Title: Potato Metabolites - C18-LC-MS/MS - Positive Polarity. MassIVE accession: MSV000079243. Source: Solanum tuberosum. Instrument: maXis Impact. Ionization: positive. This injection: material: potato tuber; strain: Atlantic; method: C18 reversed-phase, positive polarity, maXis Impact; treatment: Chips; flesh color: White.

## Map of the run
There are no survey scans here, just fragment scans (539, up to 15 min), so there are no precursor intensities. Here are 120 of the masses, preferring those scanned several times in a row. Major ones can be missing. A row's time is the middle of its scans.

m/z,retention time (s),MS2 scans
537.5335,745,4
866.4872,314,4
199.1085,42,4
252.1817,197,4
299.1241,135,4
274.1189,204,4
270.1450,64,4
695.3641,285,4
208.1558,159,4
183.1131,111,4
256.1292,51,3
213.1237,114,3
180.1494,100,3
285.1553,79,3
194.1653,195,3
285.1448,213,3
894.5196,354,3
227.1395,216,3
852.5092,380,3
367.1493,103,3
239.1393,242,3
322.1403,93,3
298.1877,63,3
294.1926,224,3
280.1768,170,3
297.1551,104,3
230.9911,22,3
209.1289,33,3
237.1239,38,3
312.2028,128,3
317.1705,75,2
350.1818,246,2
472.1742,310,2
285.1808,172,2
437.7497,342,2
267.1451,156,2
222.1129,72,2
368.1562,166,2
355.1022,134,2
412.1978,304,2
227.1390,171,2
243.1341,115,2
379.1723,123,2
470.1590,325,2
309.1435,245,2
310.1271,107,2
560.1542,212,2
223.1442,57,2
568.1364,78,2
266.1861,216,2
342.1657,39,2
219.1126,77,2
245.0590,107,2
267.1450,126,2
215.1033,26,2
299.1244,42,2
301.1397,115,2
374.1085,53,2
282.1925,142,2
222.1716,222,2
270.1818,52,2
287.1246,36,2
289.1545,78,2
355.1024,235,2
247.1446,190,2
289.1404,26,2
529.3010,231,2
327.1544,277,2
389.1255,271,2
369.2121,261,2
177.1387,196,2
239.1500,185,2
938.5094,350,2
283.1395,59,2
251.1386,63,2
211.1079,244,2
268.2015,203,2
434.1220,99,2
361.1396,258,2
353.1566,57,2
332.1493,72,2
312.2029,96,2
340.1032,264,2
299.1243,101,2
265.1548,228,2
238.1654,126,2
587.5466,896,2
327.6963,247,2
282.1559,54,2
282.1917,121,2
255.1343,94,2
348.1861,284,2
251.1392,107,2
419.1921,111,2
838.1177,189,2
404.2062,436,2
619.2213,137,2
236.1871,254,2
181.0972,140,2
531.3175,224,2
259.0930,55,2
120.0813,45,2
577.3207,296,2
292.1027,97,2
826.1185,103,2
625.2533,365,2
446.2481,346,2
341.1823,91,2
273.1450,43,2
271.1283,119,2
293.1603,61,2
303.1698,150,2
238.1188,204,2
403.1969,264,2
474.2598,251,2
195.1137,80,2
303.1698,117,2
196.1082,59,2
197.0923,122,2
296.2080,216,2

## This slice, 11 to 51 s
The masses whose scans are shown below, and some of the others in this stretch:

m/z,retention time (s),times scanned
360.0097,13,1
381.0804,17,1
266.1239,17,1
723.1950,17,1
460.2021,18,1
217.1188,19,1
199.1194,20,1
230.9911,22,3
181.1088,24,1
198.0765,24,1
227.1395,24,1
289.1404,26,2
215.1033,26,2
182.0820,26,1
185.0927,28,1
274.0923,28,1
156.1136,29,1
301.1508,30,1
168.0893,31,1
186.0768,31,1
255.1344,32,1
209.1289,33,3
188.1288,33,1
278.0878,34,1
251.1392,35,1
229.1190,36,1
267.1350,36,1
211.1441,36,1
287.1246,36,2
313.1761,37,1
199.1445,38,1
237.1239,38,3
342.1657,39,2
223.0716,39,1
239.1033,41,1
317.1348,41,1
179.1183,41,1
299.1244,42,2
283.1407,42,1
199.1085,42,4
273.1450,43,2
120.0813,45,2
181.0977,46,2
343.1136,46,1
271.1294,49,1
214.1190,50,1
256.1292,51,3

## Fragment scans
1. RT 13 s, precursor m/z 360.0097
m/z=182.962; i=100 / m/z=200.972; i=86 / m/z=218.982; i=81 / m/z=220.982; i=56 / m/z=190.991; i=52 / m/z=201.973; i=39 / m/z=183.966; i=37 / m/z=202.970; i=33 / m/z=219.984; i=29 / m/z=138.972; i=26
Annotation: Likely inorganic or metal-containing ion. Confidence 0.80.

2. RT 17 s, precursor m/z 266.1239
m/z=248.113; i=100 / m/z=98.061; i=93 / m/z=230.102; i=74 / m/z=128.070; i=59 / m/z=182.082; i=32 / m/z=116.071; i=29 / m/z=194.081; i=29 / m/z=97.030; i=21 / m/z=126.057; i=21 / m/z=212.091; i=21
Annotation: Likely formula C10H19NO7 ([M+H]+, ion C10H20NO7+). This scan alone may not settle the call. Confidence 0.91.
Annotated peaks: 248.113 C10H18NO6+ (loss of H2O) | 230.102 C10H16NO5+ (loss of 2 H2O) | 212.091 C10H14NO4+ (loss of 3 H2O) | 194.081 C10H12NO3+ | 182.082 C9H12NO3+ | 128.070 C6H10NO2+ (loss of C4H10O5) | 116.071 C5H10NO2+ (loss of C5H10O5) | 98.061 C5H8NO+ (loss of C5H12O6) | 97.030 C5H5O2+
Possible structures for C10H19NO7 [M+H]+ (probability): 1-[(3-carboxypropyl)amino]-1-deoxy-fructofuranose, O=C(O)CCCNCC1(O)OC(CO)C(O)C1O 10% | none of these 90%

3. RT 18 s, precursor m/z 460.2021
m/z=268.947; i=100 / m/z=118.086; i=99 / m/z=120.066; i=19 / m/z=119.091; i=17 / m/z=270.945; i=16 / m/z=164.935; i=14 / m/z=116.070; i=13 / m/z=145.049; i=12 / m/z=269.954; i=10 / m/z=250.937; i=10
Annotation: Best ion formula, uncertain: C17H34NO13+.

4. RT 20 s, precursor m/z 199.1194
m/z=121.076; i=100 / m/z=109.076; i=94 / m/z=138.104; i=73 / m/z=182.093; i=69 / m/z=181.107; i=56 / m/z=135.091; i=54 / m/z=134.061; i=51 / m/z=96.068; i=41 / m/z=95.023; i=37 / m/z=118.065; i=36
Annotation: Likely formula C8H14N4O2 ([M+H]+, ion C8H15N4O2+). Confidence 0.82.
Annotated peaks: 182.093 C8H12N3O2+ (loss of NH3) | 181.107 C8H13N4O+ (loss of H2O) | 121.076 C7H9N2+ (loss of CH6N2O2) | 109.076 C6H9N2+ (loss of C2H6N2O2) | 95.023 C4H3N2O+ (loss of C4H12N2O)

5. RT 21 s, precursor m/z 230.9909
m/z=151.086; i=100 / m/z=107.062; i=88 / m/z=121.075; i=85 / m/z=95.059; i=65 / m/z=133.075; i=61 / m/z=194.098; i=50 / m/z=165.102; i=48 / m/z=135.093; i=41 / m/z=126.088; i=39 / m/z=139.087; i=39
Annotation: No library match. No formula scored well.

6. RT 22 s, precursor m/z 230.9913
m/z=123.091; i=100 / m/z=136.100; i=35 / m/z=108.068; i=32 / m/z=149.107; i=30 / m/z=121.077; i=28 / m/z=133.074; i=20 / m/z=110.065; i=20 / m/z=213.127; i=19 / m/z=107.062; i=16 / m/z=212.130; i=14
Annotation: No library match. No formula scored well.

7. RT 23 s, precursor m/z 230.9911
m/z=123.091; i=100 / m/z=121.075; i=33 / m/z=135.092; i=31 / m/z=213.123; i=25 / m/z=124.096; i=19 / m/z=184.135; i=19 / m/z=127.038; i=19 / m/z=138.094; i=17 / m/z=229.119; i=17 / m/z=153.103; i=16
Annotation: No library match. No formula scored well.

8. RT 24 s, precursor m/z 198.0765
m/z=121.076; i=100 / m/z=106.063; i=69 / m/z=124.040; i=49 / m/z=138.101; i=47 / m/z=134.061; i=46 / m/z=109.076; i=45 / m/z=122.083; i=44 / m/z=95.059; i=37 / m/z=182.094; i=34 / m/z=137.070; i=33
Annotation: Best ion formula, uncertain: C9H12NO4+. Some main peaks are unassigned, so the spectrum may be mixed.

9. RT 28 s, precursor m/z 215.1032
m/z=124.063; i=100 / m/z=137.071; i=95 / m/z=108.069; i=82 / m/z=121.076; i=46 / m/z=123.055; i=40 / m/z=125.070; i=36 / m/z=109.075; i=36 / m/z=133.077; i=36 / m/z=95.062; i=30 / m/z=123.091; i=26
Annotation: Likely formula C9H14N2O4 ([M+H]+, ion C9H15N2O4+). Confidence 0.96. Likely class: Diazines.
Annotated peaks: 137.071 C7H9N2O+ (loss of C2H6O3) | 133.077 C8H9N2+ | 125.070 C6H9N2O+ (loss of C3H6O3) | 124.063 C6H8N2O+• | 123.091 C7H11N2+ (loss of C2H4O4) | 123.055 C6H7N2O+ (loss of C3H8O3) | 121.076 C7H9N2+ (loss of C2H6O4) | 108.069 C6H8N2+•
Possible structures for C9H14N2O4 [M+H]+ (probability): 1-(6-methylpyrazin-2-yl)butane-1,2,3,4-tetrol, Cc1cncc(C(O)C(O)C(O)CO)n1 20% | 1-(5-methylpyrazin-2-yl)butane-1,2,3,4-tetrol, Cc1cnc(C(O)C(O)C(O)CO)cn1 11% | none of these 69%

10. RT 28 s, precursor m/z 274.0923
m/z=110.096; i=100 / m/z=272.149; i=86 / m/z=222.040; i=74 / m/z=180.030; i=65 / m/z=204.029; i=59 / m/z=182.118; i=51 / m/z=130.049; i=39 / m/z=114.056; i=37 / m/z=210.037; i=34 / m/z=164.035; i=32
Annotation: Best ion formula, uncertain: C11H16NO7+. Confidence 0.60.
Annotated peaks: 222.040 C10H8NO5+ | 204.029 C10H6NO4+ | 180.030 C8H6NO4+ | 164.035 C8H6NO3+ | 130.049 C5H8NO3+ (loss of C6H8O4) | 114.056 C5H8NO2+ (loss of C6H8O5) | 110.096 C7H12N+ (loss of C4H4O7)

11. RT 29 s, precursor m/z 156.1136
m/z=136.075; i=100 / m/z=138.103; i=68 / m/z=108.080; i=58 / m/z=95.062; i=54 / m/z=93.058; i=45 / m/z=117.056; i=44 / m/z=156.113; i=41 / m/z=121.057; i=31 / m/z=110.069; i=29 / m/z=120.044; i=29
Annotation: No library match. No formula scored well. Neutral losses: H2O to 138.103.

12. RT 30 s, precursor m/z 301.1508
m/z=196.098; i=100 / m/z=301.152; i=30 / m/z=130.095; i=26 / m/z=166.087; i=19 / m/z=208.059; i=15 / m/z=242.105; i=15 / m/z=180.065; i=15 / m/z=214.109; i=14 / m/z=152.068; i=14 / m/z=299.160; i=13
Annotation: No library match. Tentative formulas, best first: C12H21N4O5+ 0.77. The first would be C12H20N4O5 as [M+H]+. If C12H21N4O5+: assigned product ions: 208.059 C10H10NO4+, 196.098 C10H14NO3+, 180.065 C9H10NO3+, 166.087 C9H12NO2+.

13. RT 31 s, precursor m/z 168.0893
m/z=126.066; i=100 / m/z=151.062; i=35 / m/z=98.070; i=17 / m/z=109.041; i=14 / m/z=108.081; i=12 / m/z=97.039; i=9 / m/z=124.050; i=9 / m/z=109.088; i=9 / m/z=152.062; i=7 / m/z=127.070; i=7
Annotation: Likely formula C6H9N5O ([M+H]+, ion C6H10N5O+). Confidence 0.96. Likely class: Diazines.
Annotated peaks: 151.062 C6H7N4O+ (loss of NH3) | 126.066 C5H8N3O+ (loss of CH2N2) | 124.050 C5H6N3O+ (loss of CH4N2) | 98.070 C4H8N3+ (loss of C2H2N2O) | 97.039 C4H5N2O+ (loss of C2H5N3)

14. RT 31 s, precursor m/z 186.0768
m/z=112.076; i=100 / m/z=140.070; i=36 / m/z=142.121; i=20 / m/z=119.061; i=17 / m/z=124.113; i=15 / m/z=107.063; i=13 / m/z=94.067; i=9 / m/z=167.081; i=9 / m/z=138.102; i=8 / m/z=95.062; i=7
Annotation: Likely formula C8H11NO4 ([M+H]+, ion C8H12NO4+). Confidence 0.78.
Annotated peaks: 140.070 C7H10NO2+ (loss of CH2O2) | 112.076 C6H10NO+ (loss of C2H2O3)

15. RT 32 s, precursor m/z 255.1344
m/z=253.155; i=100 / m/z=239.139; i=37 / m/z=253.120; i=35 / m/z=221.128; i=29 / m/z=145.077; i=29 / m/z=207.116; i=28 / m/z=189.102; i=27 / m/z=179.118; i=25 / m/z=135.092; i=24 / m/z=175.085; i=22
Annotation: Best ion formula, uncertain: C12H19N2O4+.

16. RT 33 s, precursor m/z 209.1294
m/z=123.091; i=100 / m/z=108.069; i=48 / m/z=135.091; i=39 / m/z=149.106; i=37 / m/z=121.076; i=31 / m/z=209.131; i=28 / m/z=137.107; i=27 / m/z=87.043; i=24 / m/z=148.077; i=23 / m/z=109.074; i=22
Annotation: The ion is C11H17N2O2+. This scan alone may not settle the call. Confidence 0.96.
Annotated peaks: 149.106 C9H13N2+ (loss of C2H4O2) | 137.107 C8H13N2+ (loss of C3H4O2) | 135.091 C8H11N2+ (loss of C3H6O2) | 123.091 C7H11N2+ (loss of C4H6O2) | 121.076 C7H9N2+ (loss of C4H8O2) | 108.069 C6H8N2+• | 87.043 C4H7O2+ (loss of C7H10N2)

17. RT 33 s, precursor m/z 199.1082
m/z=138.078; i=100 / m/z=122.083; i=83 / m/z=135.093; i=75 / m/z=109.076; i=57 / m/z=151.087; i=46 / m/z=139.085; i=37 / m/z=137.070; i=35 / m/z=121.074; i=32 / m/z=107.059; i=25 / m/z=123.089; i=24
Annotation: Likely formula C9H14N2O3 ([M+H]+, ion C9H15N2O3+). Confidence 0.97.
Annotated peaks: 151.087 C8H11N2O+ (loss of CH4O2) | 139.085 C7H11N2O+ (loss of C2H4O2) | 138.078 C7H10N2O+• | 137.070 C7H9N2O+ (loss of C2H6O2) | 122.083 C7H10N2+• | 109.076 C6H9N2+ (loss of C3H6O3) | 107.059 C6H7N2+ (loss of C3H8O3)

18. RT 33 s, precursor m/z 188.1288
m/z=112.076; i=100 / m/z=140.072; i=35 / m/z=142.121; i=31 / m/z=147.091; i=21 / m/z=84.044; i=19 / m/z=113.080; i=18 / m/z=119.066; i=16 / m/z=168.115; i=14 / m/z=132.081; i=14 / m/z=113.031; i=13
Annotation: Likely formula C9H17NO3 ([M+H]+, ion C9H18NO3+).

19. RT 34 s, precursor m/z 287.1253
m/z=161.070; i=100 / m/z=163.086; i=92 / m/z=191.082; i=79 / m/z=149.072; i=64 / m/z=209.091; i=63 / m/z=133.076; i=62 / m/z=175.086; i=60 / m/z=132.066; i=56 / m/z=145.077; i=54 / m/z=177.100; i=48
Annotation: Best ion formula, uncertain: C12H19N2O6+. This scan alone may not settle the call. Confidence 0.88.
Annotated peaks: 209.091 C10H13N2O3+ (loss of C2H6O3) | 191.082 C10H11N2O2+ | 175.086 C10H11N2O+ | 163.086 C9H11N2O+ (loss of C3H8O5) | 161.070 C9H9N2O+ | 149.072 C8H9N2O+ (loss of C4H10O5) | 145.077 C9H9N2+ | 133.076 C8H9N2+ (loss of C4H10O6) | 132.066 C5H10NO3+ (loss of C7H9NO3)

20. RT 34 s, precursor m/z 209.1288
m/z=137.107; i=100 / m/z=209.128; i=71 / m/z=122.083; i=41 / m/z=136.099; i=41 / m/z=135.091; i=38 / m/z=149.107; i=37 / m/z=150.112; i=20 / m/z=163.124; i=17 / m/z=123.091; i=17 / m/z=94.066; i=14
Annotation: The ion is C11H17N2O2+. Confidence 0.98.
Annotated peaks: 209.128 C11H17N2O2+ (precursor) | 149.107 C9H13N2+ (loss of C2H4O2) | 137.107 C8H13N2+ (loss of C3H4O2) | 136.099 C8H12N2+• | 135.091 C8H11N2+ (loss of C3H6O2) | 123.091 C7H11N2+ (loss of C4H6O2) | 122.083 C7H10N2+•

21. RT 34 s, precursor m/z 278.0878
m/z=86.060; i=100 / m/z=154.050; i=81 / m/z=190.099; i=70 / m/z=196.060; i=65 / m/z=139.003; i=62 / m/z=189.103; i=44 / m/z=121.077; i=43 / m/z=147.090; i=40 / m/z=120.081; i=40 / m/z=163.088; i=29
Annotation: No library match. No formula scored well. By mass alone: 120.081 C8H10N+, 86.060 C4H8NO+. Often a marker: 120.081 (phenylalanine immonium); isomers are possible.

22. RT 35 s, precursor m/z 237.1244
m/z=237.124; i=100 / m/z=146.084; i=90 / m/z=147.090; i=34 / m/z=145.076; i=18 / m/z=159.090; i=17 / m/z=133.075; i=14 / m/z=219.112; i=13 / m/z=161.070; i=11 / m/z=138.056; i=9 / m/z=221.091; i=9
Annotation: Likely formula C12H16N2O3 ([M+H]+, ion C12H17N2O3+). Confidence 0.79.
Annotated peaks: 237.124 C12H17N2O3+ (precursor) | 221.091 C11H13N2O3+ (loss of CH4) | 219.112 C12H15N2O2+ (loss of H2O) | 161.070 C9H9N2O+ (loss of C3H8O2) | 146.084 C9H10N2+• | 145.076 C9H9N2+ (loss of C3H8O3) | 138.056 C7H8NO2+ (loss of C5H9NO) | 133.075 C8H9N2+ (loss of C4H8O3)

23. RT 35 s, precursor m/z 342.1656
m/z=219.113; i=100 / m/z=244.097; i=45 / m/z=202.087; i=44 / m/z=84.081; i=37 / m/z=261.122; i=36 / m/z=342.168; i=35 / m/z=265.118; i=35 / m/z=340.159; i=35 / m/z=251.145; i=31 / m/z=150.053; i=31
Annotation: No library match. Tentative formulas, best first: C15H24N3O6+ 0.18. By mass alone: 84.081 C5H10N+. Often a marker: 84.081 (lysine or pipecolate immonium); isomers are possible.

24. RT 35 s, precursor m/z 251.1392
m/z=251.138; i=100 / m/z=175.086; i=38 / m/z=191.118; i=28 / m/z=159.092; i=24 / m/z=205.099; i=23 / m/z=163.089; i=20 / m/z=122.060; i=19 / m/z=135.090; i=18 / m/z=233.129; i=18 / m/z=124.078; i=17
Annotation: Likely formula C13H18N2O3 ([M+H]+, ion C13H19N2O3+). Confidence 0.83.
Annotated peaks: 251.138 C13H19N2O3+ (precursor) | 233.129 C13H17N2O2+ (loss of H2O) | 191.118 C11H15N2O+ (loss of C2H4O2) | 175.086 C10H11N2O+ (loss of C3H8O2) | 159.092 C10H11N2+ (loss of C3H8O3) | 135.090 C8H11N2+ (loss of C5H8O3) | 122.060 C7H8NO+ (loss of C6H11NO2)
Possible structures for C13H18N2O3 [M+H]+ (probability): O=C1CCc2cc(NC(CO)CCO)ccc2N1 6% | Cladosin C (major tautomer), CC(C)=C1NC(=O)C(C(=N)C=CCC(C)O)=C1O 4% | none of these 90%

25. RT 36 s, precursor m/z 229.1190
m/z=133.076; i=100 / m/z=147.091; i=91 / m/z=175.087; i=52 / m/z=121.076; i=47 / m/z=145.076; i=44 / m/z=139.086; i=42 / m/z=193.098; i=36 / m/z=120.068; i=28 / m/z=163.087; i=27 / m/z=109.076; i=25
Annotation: Likely formula C10H16N2O4 ([M+H]+, ion C10H17N2O4+). Confidence 1.00. Likely class: Diazines.
Annotated peaks: 193.098 C10H13N2O2+ (loss of 2 H2O) | 175.087 C10H11N2O+ (loss of 3 H2O) | 163.087 C9H11N2O+ | 147.091 C9H11N2+ | 145.076 C9H9N2+ | 139.086 C7H11N2O+ (loss of C3H6O3) | 133.076 C8H9N2+ | 121.076 C7H9N2+ (loss of C3H8O4) | 120.068 C7H8N2+• | 109.076 C6H9N2+ (loss of C4H8O4)

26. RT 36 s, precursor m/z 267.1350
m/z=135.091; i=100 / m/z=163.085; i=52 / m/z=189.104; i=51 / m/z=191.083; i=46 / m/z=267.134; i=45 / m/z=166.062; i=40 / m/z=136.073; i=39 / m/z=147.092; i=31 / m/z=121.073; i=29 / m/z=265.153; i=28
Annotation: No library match. No formula scored well. By mass alone: 135.091 C8H11N2+.

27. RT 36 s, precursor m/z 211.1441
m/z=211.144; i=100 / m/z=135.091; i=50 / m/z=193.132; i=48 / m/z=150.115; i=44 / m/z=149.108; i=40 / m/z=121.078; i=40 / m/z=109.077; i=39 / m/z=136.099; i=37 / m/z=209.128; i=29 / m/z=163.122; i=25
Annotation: Likely formula C11H18N2O2 ([M+H]+, ion C11H19N2O2+). Confidence 0.88.
Annotated peaks: 211.144 C11H19N2O2+ (precursor) | 193.132 C11H17N2O+ (loss of H2O) | 163.122 C10H15N2+ (loss of CH4O2) | 150.115 C9H14N2+• | 149.108 C9H13N2+ (loss of C2H6O2) | 136.099 C8H12N2+• | 135.091 C8H11N2+ (loss of C3H8O2) | 109.077 C6H9N2+ (loss of C5H10O2)

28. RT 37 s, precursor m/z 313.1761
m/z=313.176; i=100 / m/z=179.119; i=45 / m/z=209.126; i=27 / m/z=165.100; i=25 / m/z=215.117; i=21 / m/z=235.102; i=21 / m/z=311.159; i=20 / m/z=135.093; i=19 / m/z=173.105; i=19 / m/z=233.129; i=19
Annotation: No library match. Tentative formulas, best first: C15H25N2O5+ 0.26.

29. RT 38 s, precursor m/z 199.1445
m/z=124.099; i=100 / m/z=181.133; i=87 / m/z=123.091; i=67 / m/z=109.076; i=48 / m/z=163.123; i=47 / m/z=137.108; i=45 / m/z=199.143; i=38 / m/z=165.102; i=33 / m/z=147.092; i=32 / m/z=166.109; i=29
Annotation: The ion is C10H19N2O2+. Confidence 0.99.
Annotated peaks: 199.143 C10H19N2O2+ (precursor) | 181.133 C10H17N2O+ (loss of H2O) | 166.109 C9H14N2O+• | 165.102 C9H13N2O+ | 163.123 C10H15N2+ (loss of 2 H2O) | 147.092 C9H11N2+ | 137.108 C8H13N2+ (loss of C2H6O2) | 123.091 C7H11N2+ (loss of C3H8O2) | 109.076 C6H9N2+ (loss of C4H10O2)

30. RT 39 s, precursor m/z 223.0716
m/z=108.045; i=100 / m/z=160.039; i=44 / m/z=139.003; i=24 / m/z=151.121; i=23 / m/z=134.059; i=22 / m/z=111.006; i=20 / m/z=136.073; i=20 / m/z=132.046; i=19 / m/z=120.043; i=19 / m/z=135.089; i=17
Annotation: Likely formula C10H10N2O4 ([M+H]+, ion C10H11N2O4+). Confidence 0.82.
Annotated peaks: 160.039 C9H6NO2+ (loss of CH5NO2) | 134.059 C8H8NO+ (loss of C2H3NO3) | 108.045 C6H6NO+ (loss of C4H5NO3)

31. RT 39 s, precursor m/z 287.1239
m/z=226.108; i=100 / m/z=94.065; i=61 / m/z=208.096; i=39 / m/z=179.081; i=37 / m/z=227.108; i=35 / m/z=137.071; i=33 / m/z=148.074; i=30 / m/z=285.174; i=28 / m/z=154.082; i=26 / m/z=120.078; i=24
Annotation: Likely formula C12H18N2O6 ([M+H]+, ion C12H19N2O6+). Confidence 0.87.
Annotated peaks: 226.108 C11H16NO4+ (loss of CH3NO2) | 208.096 C11H14NO3+ (loss of CH5NO3) | 179.081 C9H11N2O2+ (loss of C3H8O4) | 137.071 C7H9N2O+ (loss of C5H10O5) | 94.065 C6H8N+ (loss of C6H11NO6)

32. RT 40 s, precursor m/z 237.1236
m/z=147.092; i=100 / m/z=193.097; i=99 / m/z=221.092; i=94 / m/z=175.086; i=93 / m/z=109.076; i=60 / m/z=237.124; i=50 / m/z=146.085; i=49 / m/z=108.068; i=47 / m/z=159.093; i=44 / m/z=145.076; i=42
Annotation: Likely formula C12H16N2O3 ([M+H]+, ion C12H17N2O3+). Confidence 0.76.
Annotated peaks: 237.124 C12H17N2O3+ (precursor) | 221.092 C11H13N2O3+ (loss of CH4) | 193.097 C10H13N2O2+ (loss of C2H4O) | 175.086 C10H11N2O+ (loss of C2H6O2) | 147.092 C9H11N2+ (loss of C3H6O3) | 146.085 C9H10N2+• | 145.076 C9H9N2+ (loss of C3H8O3) | 109.076 C6H9N2+ (loss of C6H8O3) | 108.068 C6H8N2+•

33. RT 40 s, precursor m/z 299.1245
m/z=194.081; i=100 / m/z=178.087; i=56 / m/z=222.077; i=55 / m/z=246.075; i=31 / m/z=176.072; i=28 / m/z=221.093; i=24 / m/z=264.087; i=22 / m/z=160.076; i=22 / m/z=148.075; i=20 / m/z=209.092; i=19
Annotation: Best ion formula, uncertain: C13H19N2O6+. Confidence 0.81.
Annotated peaks: 264.087 C13H14NO5+ (loss of H2O + NH3) | 246.075 C13H12NO4+ (loss of 2 H2O + NH3) | 222.077 C11H12NO4+ (loss of C2H7NO2) | 221.093 C11H13N2O3+ (loss of C2H6O3) | 209.092 C10H13N2O3+ (loss of C3H6O3) | 194.081 C10H12NO3+ (loss of C3H7NO3) | 178.087 C10H12NO2+ (loss of C3H7NO4) | 176.072 C10H10NO2+ (loss of C3H9NO4) | 160.076 C10H10NO+ (loss of C3H9NO5) | 148.075 C9H10NO+ (loss of C4H9NO5)

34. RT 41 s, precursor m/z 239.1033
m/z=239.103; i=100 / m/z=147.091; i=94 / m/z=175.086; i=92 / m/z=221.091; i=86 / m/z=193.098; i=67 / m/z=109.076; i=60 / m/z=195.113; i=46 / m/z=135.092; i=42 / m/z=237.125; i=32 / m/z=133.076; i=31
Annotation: Likely formula C11H14N2O4 ([M+H]+, ion C11H15N2O4+). Confidence 0.95. Likely class: Carboxylic acids and derivatives.
Annotated peaks: 239.103 C11H15N2O4+ (precursor) | 221.091 C11H13N2O3+ (loss of H2O) | 195.113 C10H15N2O2+ (loss of CO2) | 193.098 C10H13N2O2+ (loss of CH2O2) | 175.086 C10H11N2O+ (loss of CH2O2 + H2O) | 147.091 C9H11N2+ (loss of C2H4O4) | 135.092 C8H11N2+ (loss of C3H4O4) | 133.076 C8H9N2+ (loss of C3H6O4) | 109.076 C6H9N2+ (loss of C5H6O4)

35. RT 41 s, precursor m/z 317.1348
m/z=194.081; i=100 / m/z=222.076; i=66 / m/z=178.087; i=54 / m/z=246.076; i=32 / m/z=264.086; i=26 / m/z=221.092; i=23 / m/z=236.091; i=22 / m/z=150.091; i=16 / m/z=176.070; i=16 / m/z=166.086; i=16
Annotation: Best ion formula, uncertain: C13H21N2O7+. Confidence 0.61.
Annotated peaks: 264.086 C13H14NO5+ (loss of 2 H2O + NH3) | 246.076 C13H12NO4+ | 236.091 C12H14NO4+ | 222.076 C11H12NO4+ | 221.092 C11H13N2O3+ | 194.081 C10H12NO3+ (loss of C3H9NO4) | 178.087 C10H12NO2+ (loss of C3H9NO5) | 176.070 C10H10NO2+ | 166.086 C9H12NO2+ (loss of C4H9NO5) | 150.091 C9H12NO+ (loss of C4H9NO6)

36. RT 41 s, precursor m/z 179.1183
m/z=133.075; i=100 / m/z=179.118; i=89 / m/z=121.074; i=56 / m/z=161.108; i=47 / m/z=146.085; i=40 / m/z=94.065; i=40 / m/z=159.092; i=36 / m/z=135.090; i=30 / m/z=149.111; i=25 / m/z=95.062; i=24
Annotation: The ion is C10H15N2O+.

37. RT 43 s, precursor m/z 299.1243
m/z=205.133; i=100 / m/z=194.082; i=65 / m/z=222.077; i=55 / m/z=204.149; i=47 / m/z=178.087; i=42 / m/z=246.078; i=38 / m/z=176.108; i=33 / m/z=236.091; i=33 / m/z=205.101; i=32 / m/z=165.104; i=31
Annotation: Best ion formula, uncertain: C13H19N2O6+. This scan alone may not settle the call. Confidence 0.80.
Annotated peaks: 236.091 C12H14NO4+ (loss of CH5NO2) | 222.077 C11H12NO4+ (loss of C2H7NO2) | 194.082 C10H12NO3+ (loss of C3H7NO3) | 178.087 C10H12NO2+ (loss of C3H7NO4) | 176.108 C11H14NO+ (loss of C2H5NO5)

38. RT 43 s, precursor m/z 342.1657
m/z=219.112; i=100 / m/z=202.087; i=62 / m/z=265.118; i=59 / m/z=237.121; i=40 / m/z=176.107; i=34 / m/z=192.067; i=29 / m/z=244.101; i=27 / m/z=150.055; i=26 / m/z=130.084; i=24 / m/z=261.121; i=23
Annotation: Best ion formula, uncertain: C15H24N3O6+. Confidence 0.61.
Annotated peaks: 265.118 C13H17N2O4+ (loss of C2H7NO2) | 219.112 C12H15N2O2+ (loss of C3H9NO4) | 202.087 C12H12NO2+ | 192.067 C13H8N2+• | 176.107 C11H14NO+ (loss of C4H10N2O5) | 150.055 C8H8NO2+ (loss of C7H16N2O4)

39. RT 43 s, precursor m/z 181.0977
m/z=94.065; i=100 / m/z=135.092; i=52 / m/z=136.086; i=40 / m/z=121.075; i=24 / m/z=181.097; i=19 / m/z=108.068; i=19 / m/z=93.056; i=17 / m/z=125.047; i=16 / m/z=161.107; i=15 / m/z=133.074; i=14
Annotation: The ion is C9H13N2O2+. Confidence 0.95.
Annotated peaks: 181.097 C9H13N2O2+ (precursor) | 135.092 C8H11N2+ (loss of CH2O2) | 125.047 C6H7NO2+• | 121.075 C7H9N2+ (loss of C2H4O2) | 108.068 C6H8N2+• | 94.065 C6H8N+ (loss of C3H5NO2) | 93.056 C6H7N+•

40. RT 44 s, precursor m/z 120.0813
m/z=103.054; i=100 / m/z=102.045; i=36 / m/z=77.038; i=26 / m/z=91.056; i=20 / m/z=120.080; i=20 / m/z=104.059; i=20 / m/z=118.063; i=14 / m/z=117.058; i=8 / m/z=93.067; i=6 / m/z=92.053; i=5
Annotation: The ion is C8H10N+. This scan alone may not settle the call. Confidence 0.94.
Annotated peaks: 120.080 C8H10N+ (precursor) | 103.054 C8H7+ (loss of NH3) | 102.045 C8H6+• | 77.038 C6H5+ (loss of C2H5N)

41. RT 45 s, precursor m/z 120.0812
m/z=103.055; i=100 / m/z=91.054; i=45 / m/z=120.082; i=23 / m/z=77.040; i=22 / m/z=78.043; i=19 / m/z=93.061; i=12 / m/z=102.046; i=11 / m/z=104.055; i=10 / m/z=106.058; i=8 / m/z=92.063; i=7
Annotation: Best ion formula, uncertain: C8H10N+. This scan alone may not settle the call. Confidence 0.64.
Annotated peaks: 120.082 C8H10N+ (precursor) | 103.055 C8H7+ (loss of NH3) | 102.046 C8H6+• | 91.054 C7H7+ (loss of CH3N)

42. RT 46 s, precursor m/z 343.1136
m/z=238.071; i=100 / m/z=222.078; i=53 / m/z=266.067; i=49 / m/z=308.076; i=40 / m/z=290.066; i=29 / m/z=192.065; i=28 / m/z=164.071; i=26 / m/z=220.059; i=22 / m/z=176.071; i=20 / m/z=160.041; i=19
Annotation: The ion is C14H19N2O8+. Confidence 0.97.
Annotated peaks: 308.076 C14H14NO7+ (loss of H2O + NH3) | 290.066 C14H12NO6+ (loss of 2 H2O + NH3) | 266.067 C12H12NO6+ (loss of C2H7NO2) | 238.071 C11H12NO5+ (loss of C3H7NO3) | 222.078 C11H12NO4+ (loss of C3H7NO4) | 220.059 C11H10NO4+ (loss of C3H9NO4) | 192.065 C10H10NO3+ (loss of C4H9NO5) | 176.071 C10H10NO2+ (loss of C4H9NO6) | 164.071 C9H10NO2+ (loss of C5H9NO6)

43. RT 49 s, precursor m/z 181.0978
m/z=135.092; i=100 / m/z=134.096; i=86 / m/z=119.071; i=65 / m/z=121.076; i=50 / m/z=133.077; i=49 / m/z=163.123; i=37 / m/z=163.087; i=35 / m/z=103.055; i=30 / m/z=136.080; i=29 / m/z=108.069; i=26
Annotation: The ion is C9H13N2O2+.

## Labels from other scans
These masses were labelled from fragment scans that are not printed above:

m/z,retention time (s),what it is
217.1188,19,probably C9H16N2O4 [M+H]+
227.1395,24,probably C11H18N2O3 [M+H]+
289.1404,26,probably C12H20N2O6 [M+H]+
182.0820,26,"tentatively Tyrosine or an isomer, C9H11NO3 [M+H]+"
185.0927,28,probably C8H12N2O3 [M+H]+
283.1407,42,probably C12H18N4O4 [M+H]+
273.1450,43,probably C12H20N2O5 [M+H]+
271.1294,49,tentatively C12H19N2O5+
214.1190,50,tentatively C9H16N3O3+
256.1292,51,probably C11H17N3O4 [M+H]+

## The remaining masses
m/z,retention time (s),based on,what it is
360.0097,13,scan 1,probably an inorganic or metal-containing ion
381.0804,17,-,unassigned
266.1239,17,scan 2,probably C10H19NO7 [M+H]+
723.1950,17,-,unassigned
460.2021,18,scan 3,tentatively C17H34NO13+
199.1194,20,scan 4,probably C8H14N4O2 [M+H]+
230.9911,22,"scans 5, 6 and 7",unassigned
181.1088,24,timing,probably [M+H-H2O]+ of the molecule that gives 199.1194 (C8H14N4O2)
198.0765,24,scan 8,tentatively C9H12NO4+ (the spectrum may be mixed)
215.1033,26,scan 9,probably C9H14N2O4 [M+H]+
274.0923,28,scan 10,tentatively C11H16NO7+
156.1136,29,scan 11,unassigned
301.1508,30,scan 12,unassigned
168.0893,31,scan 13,probably C6H9N5O [M+H]+
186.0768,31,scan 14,probably C8H11NO4 [M+H]+
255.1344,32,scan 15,tentatively C12H19N2O4+
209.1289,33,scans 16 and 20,probably C11H17N2O2+
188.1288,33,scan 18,probably C9H17NO3 [M+H]+
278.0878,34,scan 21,unassigned
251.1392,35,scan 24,probably C13H18N2O3 [M+H]+
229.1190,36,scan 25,probably C10H16N2O4 [M+H]+
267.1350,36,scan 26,unassigned
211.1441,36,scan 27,probably C11H18N2O2 [M+H]+
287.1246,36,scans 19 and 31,probably C12H18N2O6 [M+H]+
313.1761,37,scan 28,unassigned
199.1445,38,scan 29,C10H19N2O2+
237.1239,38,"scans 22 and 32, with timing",probably [M+H-2H2O]+ of the molecule that gives 273.1450 (C12H20N2O5)
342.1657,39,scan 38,tentatively C15H24N3O6+
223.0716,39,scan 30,probably C10H10N2O4 [M+H]+
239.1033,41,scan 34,probably C11H14N2O4 [M+H]+
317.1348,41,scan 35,tentatively C13H21N2O7+
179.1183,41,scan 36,probably C10H15N2O+
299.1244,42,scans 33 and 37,tentatively C13H19N2O6+
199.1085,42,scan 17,probably C9H14N2O3 [M+H]+
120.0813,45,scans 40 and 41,probably C8H10N+
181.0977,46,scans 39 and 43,C9H13N2O2+
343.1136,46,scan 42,C14H19N2O8+

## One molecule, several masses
- At 20 s, 2 masses probably come from one molecule, C8H14N4O2: 199.1194 [M+H]+ and 181.1088 [M+H-H2O]+.
- At 43 s, 2 masses probably come from one molecule, C12H20N2O5: 273.1450 [M+H]+ and 237.1239 [M+H-2H2O]+.